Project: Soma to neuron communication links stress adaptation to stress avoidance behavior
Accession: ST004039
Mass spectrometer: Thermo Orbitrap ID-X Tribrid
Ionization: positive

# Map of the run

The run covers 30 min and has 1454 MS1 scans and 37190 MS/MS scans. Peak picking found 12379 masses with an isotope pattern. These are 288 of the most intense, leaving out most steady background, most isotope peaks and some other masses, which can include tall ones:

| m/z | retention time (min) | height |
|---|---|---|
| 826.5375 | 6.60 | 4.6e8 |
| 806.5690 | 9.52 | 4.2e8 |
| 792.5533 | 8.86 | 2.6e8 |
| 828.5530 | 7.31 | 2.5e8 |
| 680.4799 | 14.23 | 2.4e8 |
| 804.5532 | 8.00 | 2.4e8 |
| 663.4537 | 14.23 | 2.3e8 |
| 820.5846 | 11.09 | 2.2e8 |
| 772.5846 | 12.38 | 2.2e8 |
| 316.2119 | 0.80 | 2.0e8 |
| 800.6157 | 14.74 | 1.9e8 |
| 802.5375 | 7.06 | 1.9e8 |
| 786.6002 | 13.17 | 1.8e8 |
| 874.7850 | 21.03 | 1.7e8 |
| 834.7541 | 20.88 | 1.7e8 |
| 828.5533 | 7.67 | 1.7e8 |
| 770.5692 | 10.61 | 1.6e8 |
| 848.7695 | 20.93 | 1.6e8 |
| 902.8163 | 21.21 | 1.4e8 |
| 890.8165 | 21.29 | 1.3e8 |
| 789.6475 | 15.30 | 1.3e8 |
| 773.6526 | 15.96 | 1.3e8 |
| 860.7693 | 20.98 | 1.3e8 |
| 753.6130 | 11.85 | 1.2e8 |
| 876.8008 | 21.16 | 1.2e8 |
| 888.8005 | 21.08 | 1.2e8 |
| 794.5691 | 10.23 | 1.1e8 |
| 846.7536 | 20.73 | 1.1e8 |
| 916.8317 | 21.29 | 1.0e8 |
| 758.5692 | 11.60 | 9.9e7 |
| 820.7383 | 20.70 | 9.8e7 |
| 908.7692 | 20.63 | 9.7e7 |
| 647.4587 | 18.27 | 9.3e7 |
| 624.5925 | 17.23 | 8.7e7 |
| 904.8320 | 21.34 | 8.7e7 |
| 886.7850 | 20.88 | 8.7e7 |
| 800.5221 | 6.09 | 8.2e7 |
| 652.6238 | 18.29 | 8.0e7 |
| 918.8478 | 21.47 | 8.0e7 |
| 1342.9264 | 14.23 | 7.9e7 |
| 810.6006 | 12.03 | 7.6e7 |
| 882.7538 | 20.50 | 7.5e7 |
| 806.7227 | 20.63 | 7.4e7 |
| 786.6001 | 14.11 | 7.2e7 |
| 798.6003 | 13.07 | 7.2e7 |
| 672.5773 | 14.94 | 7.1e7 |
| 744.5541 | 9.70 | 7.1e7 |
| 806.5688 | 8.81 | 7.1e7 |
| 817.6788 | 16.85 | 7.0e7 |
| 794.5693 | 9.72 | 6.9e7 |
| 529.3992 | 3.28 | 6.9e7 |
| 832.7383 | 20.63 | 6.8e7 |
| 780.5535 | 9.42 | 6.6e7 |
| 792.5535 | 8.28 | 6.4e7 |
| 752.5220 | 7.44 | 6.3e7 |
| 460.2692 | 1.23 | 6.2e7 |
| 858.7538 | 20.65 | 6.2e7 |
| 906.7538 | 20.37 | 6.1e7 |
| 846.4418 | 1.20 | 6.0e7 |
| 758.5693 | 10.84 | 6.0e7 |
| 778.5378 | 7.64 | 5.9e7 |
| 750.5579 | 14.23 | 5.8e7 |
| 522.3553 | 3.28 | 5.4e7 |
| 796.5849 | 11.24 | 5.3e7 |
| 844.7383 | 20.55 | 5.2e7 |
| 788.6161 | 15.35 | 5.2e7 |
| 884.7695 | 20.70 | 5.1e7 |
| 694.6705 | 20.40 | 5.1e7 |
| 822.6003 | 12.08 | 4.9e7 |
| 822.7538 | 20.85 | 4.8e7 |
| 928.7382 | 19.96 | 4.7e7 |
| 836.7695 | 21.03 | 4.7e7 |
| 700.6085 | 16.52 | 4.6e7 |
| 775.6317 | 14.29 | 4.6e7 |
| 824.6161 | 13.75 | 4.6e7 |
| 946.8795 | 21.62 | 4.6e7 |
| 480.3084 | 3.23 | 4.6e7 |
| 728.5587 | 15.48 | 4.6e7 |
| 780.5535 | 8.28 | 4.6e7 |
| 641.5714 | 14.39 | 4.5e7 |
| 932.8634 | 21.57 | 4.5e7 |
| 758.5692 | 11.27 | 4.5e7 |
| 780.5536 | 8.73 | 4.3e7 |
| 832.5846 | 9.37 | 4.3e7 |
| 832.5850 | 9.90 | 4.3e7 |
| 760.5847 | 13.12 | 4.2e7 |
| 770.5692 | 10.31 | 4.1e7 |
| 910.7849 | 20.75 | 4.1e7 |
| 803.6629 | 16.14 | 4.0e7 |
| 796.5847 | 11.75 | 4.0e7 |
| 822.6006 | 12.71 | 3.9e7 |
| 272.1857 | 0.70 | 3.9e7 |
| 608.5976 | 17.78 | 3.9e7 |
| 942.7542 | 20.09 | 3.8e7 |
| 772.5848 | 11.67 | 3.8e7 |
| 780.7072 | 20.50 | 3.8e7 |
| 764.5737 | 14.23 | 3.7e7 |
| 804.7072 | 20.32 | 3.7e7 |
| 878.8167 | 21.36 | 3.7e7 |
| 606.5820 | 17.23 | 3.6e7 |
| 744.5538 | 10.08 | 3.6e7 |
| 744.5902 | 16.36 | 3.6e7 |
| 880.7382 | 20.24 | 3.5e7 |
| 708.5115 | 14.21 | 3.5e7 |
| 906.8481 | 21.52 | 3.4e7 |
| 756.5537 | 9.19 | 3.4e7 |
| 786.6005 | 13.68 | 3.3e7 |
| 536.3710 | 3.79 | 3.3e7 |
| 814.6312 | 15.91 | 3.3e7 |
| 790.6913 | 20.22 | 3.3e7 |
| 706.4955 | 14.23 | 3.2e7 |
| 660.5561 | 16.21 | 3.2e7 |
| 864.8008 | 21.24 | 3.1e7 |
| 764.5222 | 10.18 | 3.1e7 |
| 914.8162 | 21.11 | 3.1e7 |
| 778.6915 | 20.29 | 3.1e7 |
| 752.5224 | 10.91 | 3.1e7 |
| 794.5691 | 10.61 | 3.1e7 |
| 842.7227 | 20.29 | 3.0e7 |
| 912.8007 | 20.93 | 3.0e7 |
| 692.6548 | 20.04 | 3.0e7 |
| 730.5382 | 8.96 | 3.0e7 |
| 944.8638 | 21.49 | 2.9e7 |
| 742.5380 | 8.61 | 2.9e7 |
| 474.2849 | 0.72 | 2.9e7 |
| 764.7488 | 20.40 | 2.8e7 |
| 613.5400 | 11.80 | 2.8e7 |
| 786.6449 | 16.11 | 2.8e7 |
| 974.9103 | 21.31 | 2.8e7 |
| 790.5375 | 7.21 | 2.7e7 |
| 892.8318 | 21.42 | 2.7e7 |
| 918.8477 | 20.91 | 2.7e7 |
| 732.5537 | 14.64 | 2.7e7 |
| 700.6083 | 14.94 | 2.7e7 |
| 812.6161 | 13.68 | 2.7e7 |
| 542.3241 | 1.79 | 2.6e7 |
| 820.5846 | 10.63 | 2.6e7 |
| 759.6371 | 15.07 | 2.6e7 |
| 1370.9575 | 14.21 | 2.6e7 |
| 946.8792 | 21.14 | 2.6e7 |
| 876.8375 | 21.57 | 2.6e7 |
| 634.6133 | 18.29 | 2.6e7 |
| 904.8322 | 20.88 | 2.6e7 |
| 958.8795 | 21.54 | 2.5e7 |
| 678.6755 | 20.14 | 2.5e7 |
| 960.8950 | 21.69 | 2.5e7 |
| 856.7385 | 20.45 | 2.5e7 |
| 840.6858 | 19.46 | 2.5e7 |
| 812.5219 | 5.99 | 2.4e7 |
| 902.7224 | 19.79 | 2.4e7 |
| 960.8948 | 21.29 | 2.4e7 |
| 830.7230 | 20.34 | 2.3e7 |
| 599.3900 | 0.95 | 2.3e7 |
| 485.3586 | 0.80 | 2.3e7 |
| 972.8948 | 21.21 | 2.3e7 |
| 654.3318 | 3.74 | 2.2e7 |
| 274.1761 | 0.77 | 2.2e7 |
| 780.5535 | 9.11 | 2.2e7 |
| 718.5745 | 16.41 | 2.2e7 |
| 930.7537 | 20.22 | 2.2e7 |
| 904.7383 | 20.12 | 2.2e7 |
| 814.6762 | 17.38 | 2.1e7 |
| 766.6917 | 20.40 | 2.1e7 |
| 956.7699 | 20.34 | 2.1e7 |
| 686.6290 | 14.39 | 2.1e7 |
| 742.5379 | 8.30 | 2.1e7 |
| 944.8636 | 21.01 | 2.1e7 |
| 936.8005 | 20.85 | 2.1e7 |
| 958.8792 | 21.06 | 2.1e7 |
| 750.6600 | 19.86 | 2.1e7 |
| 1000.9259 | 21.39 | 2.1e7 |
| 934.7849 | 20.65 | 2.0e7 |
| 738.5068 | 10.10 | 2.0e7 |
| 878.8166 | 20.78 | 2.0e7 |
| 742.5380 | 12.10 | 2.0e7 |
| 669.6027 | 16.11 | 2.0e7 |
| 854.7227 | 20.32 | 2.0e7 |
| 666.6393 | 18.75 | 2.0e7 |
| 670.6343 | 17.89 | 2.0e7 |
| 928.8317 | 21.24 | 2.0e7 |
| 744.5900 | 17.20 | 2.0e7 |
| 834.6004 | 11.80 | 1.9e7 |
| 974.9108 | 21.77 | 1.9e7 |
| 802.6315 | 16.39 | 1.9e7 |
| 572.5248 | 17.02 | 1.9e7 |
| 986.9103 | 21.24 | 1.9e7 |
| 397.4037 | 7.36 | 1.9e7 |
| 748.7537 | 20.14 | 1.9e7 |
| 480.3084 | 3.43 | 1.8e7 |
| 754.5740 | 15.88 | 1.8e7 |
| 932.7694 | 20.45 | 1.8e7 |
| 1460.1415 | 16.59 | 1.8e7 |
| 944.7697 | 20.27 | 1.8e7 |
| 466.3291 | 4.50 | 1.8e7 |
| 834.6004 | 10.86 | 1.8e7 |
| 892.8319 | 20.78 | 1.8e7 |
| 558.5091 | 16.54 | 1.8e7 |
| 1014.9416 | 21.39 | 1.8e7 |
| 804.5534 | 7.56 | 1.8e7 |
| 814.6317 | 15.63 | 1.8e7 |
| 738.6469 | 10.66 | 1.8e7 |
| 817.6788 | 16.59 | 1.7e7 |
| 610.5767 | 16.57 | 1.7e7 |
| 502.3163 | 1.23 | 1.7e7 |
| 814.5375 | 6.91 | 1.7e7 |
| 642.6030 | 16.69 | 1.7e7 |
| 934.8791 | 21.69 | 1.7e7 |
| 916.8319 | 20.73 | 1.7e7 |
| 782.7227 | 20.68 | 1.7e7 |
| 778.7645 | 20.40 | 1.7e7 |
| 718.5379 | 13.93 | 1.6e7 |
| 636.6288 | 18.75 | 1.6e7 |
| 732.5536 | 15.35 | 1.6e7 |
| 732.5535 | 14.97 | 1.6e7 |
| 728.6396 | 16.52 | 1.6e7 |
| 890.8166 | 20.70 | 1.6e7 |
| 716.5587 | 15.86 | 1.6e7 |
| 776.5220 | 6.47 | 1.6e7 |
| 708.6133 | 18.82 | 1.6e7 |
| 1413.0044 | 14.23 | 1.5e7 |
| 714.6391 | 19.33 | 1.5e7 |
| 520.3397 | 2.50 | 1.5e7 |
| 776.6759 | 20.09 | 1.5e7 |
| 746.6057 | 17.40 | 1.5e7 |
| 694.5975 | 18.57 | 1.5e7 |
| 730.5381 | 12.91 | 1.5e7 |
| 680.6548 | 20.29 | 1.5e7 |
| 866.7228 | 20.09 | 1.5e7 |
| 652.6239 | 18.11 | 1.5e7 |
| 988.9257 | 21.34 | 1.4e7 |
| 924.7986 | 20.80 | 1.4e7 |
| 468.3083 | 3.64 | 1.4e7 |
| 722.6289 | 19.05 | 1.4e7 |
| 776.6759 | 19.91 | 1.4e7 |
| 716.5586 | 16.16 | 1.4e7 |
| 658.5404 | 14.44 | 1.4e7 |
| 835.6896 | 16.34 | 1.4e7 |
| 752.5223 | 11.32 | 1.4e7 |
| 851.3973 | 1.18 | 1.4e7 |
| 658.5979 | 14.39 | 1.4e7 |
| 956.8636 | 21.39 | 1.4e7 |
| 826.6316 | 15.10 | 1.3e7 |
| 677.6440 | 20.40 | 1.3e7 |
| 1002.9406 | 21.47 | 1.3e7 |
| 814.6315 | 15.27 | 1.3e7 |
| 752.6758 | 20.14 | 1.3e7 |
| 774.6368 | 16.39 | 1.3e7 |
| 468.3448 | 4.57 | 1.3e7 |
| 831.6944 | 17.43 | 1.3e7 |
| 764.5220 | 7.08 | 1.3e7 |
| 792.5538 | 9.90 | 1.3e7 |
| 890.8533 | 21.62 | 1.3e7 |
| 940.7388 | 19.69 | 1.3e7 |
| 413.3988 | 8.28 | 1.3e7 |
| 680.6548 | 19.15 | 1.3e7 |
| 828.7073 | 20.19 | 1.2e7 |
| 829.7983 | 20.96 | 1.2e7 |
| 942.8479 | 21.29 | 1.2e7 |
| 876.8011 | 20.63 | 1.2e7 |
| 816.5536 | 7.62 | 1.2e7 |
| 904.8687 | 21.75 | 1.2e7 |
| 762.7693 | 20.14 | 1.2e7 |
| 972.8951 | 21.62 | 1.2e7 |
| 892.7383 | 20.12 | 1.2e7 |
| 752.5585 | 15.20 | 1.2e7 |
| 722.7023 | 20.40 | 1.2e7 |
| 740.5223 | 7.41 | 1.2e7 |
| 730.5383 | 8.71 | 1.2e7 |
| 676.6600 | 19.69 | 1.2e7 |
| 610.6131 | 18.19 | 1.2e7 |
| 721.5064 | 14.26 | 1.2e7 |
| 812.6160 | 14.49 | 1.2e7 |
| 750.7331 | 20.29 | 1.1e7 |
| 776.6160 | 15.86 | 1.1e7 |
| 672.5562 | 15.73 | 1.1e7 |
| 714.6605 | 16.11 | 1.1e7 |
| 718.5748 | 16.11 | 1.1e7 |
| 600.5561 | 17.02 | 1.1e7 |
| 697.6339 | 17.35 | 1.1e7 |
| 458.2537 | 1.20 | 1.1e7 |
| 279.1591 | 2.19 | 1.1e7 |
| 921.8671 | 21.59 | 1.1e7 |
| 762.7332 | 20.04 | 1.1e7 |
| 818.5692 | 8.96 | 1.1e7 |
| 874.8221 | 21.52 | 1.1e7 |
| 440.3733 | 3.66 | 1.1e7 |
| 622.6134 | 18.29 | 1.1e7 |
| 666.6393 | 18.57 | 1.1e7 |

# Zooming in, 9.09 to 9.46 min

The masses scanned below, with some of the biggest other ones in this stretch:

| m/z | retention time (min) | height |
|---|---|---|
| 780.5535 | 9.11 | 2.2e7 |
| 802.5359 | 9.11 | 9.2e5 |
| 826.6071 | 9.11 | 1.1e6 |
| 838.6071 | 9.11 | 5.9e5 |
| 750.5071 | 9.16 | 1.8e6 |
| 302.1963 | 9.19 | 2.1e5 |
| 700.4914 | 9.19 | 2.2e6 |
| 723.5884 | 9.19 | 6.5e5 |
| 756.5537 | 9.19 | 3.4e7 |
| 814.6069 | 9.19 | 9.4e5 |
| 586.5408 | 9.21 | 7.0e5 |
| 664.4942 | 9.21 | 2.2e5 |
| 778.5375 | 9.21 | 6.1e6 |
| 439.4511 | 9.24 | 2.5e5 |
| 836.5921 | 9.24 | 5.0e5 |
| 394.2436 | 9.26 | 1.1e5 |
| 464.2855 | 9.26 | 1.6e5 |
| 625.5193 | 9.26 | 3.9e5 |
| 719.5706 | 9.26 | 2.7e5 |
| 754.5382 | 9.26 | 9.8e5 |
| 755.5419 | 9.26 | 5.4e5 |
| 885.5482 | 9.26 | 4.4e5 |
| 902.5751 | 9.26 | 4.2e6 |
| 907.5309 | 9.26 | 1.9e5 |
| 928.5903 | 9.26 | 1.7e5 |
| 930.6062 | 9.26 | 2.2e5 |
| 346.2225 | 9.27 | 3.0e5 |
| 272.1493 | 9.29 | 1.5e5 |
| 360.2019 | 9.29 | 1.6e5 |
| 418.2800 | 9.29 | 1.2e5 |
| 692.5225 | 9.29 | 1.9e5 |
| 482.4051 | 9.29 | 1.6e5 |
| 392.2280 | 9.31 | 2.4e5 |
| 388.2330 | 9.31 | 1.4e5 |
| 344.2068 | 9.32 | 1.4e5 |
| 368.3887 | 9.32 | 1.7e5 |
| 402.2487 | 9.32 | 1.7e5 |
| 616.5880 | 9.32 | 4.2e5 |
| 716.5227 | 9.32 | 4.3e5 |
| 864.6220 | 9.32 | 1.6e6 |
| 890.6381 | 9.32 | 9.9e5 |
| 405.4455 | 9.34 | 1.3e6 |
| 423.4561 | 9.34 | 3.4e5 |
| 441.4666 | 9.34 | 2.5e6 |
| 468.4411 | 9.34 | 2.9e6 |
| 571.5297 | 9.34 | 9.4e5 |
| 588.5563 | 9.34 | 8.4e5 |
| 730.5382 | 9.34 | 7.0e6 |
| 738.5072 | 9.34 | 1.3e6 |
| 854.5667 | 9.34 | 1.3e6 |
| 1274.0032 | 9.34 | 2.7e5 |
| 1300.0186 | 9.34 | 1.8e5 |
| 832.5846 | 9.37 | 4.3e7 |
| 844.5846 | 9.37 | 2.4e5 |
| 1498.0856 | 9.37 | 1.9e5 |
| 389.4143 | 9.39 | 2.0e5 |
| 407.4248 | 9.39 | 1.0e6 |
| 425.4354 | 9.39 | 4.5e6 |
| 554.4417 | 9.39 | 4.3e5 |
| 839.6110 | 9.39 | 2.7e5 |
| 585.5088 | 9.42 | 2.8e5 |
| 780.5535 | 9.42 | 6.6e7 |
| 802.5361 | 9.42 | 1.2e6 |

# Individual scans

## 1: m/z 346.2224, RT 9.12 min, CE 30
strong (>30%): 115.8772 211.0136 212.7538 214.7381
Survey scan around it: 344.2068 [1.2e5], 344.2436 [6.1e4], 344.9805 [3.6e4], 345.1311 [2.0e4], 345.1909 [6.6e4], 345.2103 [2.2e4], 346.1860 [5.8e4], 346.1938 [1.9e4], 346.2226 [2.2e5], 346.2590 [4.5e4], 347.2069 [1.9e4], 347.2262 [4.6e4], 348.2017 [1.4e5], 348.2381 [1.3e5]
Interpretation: Best ion formula, uncertain: C17H32NO6+. A better scan would help confirm this. Much of the strong signal is not assigned to this ion.

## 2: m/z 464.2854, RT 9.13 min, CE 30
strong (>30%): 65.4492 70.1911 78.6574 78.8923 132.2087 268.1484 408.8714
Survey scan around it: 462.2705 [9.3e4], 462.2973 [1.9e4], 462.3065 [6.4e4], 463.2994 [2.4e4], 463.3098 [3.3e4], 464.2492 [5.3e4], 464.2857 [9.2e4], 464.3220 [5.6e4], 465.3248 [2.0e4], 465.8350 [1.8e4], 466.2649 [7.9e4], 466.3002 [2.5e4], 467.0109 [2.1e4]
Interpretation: Best ion formula, uncertain: C22H42NO9+. Another ion of the same compound would help confirm this. Much of the strong signal is not assigned to this ion. The spectrum may be mixed.

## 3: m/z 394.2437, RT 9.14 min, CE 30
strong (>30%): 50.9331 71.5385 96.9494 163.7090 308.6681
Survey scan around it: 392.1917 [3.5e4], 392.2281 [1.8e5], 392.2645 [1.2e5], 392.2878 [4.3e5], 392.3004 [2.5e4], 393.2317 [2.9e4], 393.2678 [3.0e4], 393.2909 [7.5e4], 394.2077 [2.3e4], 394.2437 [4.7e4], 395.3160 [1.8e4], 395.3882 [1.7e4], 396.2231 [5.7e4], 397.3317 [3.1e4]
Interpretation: Best ion formula, uncertain: C18H36NO8+. Another ion of the same compound would help confirm this. Much of the strong signal is not assigned to this ion.

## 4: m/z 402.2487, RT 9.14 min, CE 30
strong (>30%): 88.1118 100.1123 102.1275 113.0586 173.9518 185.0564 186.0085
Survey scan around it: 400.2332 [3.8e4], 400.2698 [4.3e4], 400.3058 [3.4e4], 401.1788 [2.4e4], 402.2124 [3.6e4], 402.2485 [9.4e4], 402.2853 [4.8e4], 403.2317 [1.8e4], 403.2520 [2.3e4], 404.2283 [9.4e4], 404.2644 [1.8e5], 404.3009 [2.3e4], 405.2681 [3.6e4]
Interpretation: Best ion formula, uncertain: C20H36NO7+. A better scan would help confirm this. Confidence 0.76.
Peak formulas, by exact mass: m/z 88.1118 C5H14N+; m/z 100.1123 C6H14N+; m/z 102.1275 C6H16N+; m/z 113.0586 C6H9O2+

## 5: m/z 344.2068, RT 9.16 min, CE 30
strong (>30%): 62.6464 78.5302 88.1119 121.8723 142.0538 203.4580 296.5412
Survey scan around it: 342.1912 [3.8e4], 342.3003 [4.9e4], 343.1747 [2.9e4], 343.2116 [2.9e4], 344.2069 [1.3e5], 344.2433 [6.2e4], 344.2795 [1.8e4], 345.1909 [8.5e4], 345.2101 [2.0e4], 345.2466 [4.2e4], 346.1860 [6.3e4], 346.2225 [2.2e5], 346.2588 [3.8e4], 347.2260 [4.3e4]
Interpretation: Best ion formula, uncertain: C17H30NO6+. Another ion of the same compound would help confirm this. Much of the strong signal is not assigned to this ion.

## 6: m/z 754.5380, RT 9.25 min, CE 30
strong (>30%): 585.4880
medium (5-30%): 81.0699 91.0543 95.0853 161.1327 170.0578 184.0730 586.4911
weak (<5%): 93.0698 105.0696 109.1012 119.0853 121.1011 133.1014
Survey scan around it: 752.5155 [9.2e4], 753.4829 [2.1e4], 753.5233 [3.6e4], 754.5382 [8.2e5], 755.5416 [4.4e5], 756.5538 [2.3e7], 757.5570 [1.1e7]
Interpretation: Ion C42H77NO8P+, likely [M+H]+ of C42H76NO8P; structure open. Confidence 0.96.
Chance of each structure for C42H76NO8P [M+H]+: CCC=CCC=CCC=CCC=CCCCCCCC(=O)OCC(COP(=O)(O)OCCN(C)C)OC(=O)CCCCCCCCCCCCCC 7%; CCCCCC=CCC=CCC=CCCCCC(=O)OCC(COP(=O)(O)OCCN(C)C)OC(=O)CCCCCCCC=CCCCCCCC (in silico) 5%; CCC=CCC=CCC=CCC=CCCCCCCC(=O)OC(COC(=O)CCCCCCCCCCCCCC)COP(=O)(O)OCCN(C)C 5%; CCCCCC=CCC=CCC=CCCCCC(=O)OC(COC(=O)CCCCCCCC=CCCCCCCC)COP(=O)(O)OCCN(C)C (in silico) 3%; something else 80%
Peak formulas, by exact mass: m/z 81.0699 C6H9+; m/z 91.0543 C7H7+; m/z 93.0698 C7H9+; m/z 95.0853 C7H11+; m/z 105.0696 C8H9+; m/z 109.1012 C8H13+; m/z 119.0853 C9H11+; m/z 121.1011 C9H13+; m/z 133.1014 C10H13+; m/z 161.1327 C12H17+; m/z 170.0578 C4H13NO4P+; m/z 184.0730 C5H15NO4P+; m/z 585.4880 C38H65O4+

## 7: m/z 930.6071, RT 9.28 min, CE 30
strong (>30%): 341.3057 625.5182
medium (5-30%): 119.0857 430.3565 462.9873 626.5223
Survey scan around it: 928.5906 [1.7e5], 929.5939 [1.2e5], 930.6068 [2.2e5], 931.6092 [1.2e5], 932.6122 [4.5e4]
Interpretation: A weak lead: PI 40:5, C49H85O13P, [M+NH4]+. A better scan would help confirm this. Confidence 0.67.
Peak formulas, by exact mass: m/z 119.0857 C9H11+; m/z 625.5182 C41H69O4+

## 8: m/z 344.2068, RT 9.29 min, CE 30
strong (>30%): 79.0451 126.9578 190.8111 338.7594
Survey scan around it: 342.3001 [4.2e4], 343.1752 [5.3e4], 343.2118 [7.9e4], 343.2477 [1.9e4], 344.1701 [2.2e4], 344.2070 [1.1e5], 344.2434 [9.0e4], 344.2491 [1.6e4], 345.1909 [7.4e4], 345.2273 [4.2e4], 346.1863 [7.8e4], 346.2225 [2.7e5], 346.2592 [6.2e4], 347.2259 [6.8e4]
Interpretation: Best ion formula, uncertain: C17H30NO6+. Another ion of the same compound would help confirm this. Much of the strong signal is not assigned to this ion. The spectrum may be mixed.

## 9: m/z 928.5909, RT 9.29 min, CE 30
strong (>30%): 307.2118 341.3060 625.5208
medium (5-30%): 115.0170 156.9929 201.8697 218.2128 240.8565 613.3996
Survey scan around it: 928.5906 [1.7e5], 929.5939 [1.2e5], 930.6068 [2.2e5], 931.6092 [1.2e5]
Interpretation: Best ion formula, uncertain: C49H87NO13P+. A better scan would help confirm this.

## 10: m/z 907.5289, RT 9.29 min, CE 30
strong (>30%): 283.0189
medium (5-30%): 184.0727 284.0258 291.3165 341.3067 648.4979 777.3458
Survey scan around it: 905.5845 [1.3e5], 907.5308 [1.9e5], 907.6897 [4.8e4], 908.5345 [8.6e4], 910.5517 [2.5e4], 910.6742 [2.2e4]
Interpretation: Likely the lipid PI 38:5 (C47H81O13P, [M+Na]+). Confidence 0.89.
Peak formulas, by exact mass: m/z 283.0189 C6H13NaO9P+

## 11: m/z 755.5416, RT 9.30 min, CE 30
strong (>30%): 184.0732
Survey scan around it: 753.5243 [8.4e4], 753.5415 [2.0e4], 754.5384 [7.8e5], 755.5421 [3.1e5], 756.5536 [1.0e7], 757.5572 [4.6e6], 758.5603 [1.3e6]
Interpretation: [M+H]+ of C42H76NO8P; a weak lead is CCCCCC=CCC=CCC=CCC=CCCCC(=O)OCC(COP(=O)(O)OCCN(C)C)OC(=O)CCCCCCCCCCCCCC or something close to it. What was isolated is the M+1 isotope of that ion. Confidence 0.52.

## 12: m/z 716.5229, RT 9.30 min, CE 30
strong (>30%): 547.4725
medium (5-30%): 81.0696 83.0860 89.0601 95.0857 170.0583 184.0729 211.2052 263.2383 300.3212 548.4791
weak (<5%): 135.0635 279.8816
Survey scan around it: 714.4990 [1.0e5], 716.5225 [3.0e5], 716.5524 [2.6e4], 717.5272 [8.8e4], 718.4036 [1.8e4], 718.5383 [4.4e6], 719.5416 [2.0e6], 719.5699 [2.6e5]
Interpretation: Ion C39H75NO8P+, likely [M+H]+ of C39H74NO8P; structure open. Confidence 0.97.
Peak formulas, by exact mass: m/z 81.0696 C6H9+; m/z 83.0860 C6H11+; m/z 95.0857 C7H11+; m/z 170.0583 C4H13NO4P+; m/z 184.0729 C5H15NO4P+; m/z 211.2052 C14H27O+; m/z 547.4725 C35H63O4+; m/z 548.4791 C31H67NO4P+

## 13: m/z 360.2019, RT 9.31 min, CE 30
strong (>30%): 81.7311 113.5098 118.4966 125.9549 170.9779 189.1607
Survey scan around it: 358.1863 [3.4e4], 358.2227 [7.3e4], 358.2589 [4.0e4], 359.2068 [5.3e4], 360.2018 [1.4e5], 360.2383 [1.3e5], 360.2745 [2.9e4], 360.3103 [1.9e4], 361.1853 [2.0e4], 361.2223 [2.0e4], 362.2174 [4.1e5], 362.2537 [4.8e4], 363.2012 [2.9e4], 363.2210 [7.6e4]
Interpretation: Best ion formula, uncertain: C17H30NO7+. A better scan would help confirm this. Much of the strong signal is not assigned to this ion. The spectrum may be mixed.

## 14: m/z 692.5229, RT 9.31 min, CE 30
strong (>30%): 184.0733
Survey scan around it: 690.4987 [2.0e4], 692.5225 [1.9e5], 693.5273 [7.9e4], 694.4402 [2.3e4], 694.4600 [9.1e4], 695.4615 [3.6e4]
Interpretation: Likely the lipid PC 29:0 (C37H74NO8P, [M+H]+). Confidence 0.72.
Peak formulas, by exact mass: m/z 184.0733 C5H15NO4P+

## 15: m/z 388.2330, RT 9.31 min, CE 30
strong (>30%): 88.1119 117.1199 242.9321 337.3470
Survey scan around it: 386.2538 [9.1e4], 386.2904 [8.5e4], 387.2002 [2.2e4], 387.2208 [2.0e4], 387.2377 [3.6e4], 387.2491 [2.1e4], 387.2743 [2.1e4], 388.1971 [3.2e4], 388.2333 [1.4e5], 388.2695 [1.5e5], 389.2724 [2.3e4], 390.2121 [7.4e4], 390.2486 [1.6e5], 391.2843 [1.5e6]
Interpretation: Best ion formula, uncertain: C19H34NO7+. Another ion of the same compound would help confirm this. Much of the strong signal is not assigned to this ion. The spectrum may be mixed.

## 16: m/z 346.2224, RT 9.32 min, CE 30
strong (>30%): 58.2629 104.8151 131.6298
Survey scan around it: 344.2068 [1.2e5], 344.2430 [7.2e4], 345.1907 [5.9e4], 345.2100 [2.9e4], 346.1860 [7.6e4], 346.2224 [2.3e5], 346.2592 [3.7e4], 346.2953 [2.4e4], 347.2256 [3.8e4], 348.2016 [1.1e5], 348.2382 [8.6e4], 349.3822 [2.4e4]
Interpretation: Best ion formula, uncertain: C17H32NO6+. A better scan would help confirm this. Much of the strong signal is not assigned to this ion.

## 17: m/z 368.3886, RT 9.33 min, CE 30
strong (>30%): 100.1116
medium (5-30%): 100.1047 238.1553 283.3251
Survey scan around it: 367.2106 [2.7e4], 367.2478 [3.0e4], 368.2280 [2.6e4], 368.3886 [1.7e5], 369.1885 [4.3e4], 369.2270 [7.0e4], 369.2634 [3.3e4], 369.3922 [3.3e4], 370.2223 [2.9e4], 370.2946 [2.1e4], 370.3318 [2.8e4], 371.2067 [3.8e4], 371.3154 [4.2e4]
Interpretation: Best ion formula, uncertain: C24H50NO+. Confidence 0.87.
Peak formulas, by exact mass: m/z 100.1116 C6H14N+

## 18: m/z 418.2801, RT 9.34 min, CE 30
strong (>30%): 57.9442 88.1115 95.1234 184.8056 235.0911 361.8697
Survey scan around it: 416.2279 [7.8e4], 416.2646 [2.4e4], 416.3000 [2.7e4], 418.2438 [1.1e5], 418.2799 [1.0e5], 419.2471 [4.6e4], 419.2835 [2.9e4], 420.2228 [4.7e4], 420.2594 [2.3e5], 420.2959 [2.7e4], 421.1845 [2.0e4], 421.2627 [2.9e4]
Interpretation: Best ion formula, uncertain: C21H40NO7+. A better scan would help confirm this. Much of the strong signal is not assigned to this ion. The spectrum may be mixed.

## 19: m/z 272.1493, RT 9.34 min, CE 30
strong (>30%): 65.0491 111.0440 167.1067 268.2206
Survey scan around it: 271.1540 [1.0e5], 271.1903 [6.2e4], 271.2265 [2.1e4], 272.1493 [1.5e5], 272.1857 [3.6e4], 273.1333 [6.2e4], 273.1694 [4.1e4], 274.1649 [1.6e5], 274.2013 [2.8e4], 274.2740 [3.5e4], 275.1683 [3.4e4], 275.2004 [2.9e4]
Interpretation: Best ion formula, uncertain: C13H22NO5+. A better scan would help confirm this. Confidence 0.89.
Peak formulas, by exact mass: m/z 111.0440 C6H7O2+; m/z 167.1067 C10H15O2+

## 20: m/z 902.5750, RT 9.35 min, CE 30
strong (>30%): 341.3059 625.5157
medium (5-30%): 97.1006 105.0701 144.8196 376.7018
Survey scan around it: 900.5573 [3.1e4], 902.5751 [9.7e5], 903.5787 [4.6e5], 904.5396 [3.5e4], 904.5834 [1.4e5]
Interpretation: Appears at about the same time as scan 10, and the two masses fit one molecule, C47H81O13P, as [M+Na]+ there and [M+NH4]+ here. Fragments are those of a phosphatidylinositol. Mass fits PI 38:5, C47H81O13P, as [M+NH4]+.
Peak formulas, by exact mass: m/z 97.1006 C7H13+; m/z 105.0701 C8H9+; m/z 625.5157 C34H74O7P+

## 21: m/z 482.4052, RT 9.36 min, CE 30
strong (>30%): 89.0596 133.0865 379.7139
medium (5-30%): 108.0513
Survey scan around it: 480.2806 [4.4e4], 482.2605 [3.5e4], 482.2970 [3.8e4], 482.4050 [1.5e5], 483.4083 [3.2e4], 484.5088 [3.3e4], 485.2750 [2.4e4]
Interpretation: Ion C25H56NO7+, likely [M+NH4]+ of C25H52O7; structure open. Confidence 0.92. Class: Organooxygen compounds. A better scan would help confirm this.

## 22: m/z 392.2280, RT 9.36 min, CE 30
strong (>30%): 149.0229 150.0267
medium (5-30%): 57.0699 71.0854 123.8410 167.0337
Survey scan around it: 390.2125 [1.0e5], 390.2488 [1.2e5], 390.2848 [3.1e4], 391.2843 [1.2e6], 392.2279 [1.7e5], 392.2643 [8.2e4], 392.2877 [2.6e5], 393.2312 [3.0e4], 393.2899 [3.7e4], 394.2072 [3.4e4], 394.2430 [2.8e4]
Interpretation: Best ion formula, uncertain: C18H34NO8+. The call may need more than this one scan. Confidence 0.73. The spectrum may be mixed.
Peak formulas, by exact mass: m/z 57.0699 C4H9+; m/z 71.0854 C5H11+; m/z 149.0229 C8H5O3+; m/z 167.0337 C8H7O4+

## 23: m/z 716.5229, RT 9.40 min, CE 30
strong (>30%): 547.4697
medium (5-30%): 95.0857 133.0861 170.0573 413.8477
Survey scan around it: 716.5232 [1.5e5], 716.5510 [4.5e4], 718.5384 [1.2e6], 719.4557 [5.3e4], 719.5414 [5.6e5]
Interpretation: Best ion formula, uncertain: C39H75NO8P+. Confidence 0.85. Class: Glycerophospholipids.
Peak formulas, by exact mass: m/z 95.0857 C7H11+; m/z 170.0573 C4H13NO4P+; m/z 547.4697 C35H63O4+

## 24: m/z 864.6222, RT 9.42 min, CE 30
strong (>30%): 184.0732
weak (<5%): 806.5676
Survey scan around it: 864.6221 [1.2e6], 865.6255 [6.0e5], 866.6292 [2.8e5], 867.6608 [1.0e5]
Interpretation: Best ion formula, uncertain: C48H87N3O8P+. Another ion of the same compound would help confirm this. Confidence 0.50.
Peak formulas, by exact mass: m/z 184.0732 C5H15NO4P+; m/z 806.5676 C46H81NO8P+ (C2H6N2 lost)

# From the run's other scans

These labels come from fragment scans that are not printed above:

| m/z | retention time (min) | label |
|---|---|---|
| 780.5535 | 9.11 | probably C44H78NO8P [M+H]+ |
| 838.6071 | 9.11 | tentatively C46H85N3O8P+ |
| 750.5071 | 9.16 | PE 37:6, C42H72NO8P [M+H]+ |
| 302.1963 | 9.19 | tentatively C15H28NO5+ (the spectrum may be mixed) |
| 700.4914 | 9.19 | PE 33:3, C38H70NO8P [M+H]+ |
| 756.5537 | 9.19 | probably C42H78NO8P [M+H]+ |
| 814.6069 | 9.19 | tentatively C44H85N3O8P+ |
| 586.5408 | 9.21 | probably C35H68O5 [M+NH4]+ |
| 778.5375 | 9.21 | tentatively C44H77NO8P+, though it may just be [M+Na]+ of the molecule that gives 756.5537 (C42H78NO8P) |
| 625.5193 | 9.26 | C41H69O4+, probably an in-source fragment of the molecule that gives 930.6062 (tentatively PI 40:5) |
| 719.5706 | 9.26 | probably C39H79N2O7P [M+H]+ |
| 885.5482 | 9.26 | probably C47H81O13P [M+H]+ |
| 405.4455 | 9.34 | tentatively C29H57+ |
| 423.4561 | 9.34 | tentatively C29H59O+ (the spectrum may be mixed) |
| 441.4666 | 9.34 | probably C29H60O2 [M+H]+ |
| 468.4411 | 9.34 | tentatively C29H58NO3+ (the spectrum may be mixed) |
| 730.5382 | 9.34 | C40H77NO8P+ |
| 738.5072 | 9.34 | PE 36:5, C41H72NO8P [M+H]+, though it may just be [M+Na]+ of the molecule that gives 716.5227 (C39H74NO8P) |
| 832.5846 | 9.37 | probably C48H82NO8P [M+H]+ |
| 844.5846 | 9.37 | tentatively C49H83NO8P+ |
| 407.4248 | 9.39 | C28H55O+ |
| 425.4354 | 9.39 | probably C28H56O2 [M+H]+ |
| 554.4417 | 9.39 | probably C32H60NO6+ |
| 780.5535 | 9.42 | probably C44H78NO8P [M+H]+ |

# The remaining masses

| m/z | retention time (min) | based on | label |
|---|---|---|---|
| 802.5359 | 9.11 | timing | probably [M+Na]+ of the molecule that gives 780.5535 (C44H78NO8P) |
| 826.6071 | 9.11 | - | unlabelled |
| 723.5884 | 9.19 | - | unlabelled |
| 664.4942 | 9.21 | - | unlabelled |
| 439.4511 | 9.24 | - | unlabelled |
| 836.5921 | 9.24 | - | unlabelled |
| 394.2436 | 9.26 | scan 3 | tentatively C18H36NO8+ (the spectrum may be mixed) |
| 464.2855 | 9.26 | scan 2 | tentatively C22H42NO9+ (the spectrum may be mixed) |
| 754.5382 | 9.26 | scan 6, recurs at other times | probably C42H76NO8P [M+H]+ (perhaps background, or a peak's tail) |
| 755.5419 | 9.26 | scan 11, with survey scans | probably an isotope peak of 754.5382 |
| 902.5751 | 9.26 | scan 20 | PI 38:5, C47H81O13P [M+NH4]+ |
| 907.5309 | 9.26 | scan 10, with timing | probably [M+Na]+ of the molecule that gives 902.5751 (PI 38:5) |
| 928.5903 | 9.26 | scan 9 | tentatively C49H87NO13P+ |
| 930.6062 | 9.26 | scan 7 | tentatively PI 40:5, C49H85O13P [M+NH4]+ |
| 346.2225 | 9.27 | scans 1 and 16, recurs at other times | tentatively C17H32NO6+ (the spectrum may be mixed) (perhaps background, or a peak's tail) |
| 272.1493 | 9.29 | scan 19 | tentatively C13H22NO5+ |
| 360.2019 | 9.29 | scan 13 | tentatively C17H30NO7+ (the spectrum may be mixed) |
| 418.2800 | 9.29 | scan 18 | tentatively C21H40NO7+ (the spectrum may be mixed) |
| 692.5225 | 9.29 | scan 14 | likely PC 29:0, C37H74NO8P [M+H]+ |
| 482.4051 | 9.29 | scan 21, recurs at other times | probably C25H52O7 [M+NH4]+ (perhaps background, or a peak's tail) |
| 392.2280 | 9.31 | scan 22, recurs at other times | tentatively C18H34NO8+ (the spectrum may be mixed) (perhaps background, or a peak's tail) |
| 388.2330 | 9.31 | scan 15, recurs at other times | tentatively C19H34NO7+ (the spectrum may be mixed) (perhaps background, or a peak's tail) |
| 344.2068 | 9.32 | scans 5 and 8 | tentatively C17H30NO6+ (the spectrum may be mixed) |
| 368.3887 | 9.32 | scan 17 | tentatively C24H50NO+ |
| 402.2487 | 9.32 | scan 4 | tentatively C20H36NO7+ |
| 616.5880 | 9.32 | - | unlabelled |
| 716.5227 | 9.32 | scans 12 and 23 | probably C39H74NO8P [M+H]+ |
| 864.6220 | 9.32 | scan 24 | tentatively C48H87N3O8P+ |
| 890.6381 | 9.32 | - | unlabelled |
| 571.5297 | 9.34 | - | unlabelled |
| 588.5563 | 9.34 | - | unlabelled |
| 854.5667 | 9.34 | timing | probably [M+Na]+ of the molecule that gives 832.5846 (C48H82NO8P) |
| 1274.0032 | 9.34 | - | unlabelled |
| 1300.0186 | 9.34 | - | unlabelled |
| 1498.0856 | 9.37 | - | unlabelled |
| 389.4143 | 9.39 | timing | probably [M+H-2H2O]+ of the molecule that gives 425.4354 (C28H56O2) |
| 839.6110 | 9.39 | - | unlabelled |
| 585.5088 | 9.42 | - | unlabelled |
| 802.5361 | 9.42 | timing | probably [M+Na]+ of the molecule that gives 780.5535 (C44H78NO8P) |

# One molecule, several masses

- At 9.11 min, 2 masses probably come from one molecule, C44H78NO8P: 780.5535 [M+H]+ and 802.5359 [M+Na]+.
- At 9.26 min, 2 masses probably come from one molecule, PI 38:5 (C47H81O13P): 902.5751 [M+NH4]+ and 907.5309 [M+Na]+.
- At 9.26 min, 2 masses probably come from one molecule, tentatively PI 40:5 (C49H85O13P): 930.6062 [M+NH4]+ and 625.5193 fragment.
- At 9.37 min, 2 masses probably come from one molecule, C48H82NO8P: 832.5846 [M+H]+ and 854.5667 [M+Na]+.
- At 9.39 min, 2 masses probably come from one molecule, C28H56O2: 425.4354 [M+H]+ and 389.4143 [M+H-2H2O]+.
- At 9.42 min, 2 masses probably come from one molecule, C44H78NO8P: 780.5535 [M+H]+ and 802.5361 [M+Na]+.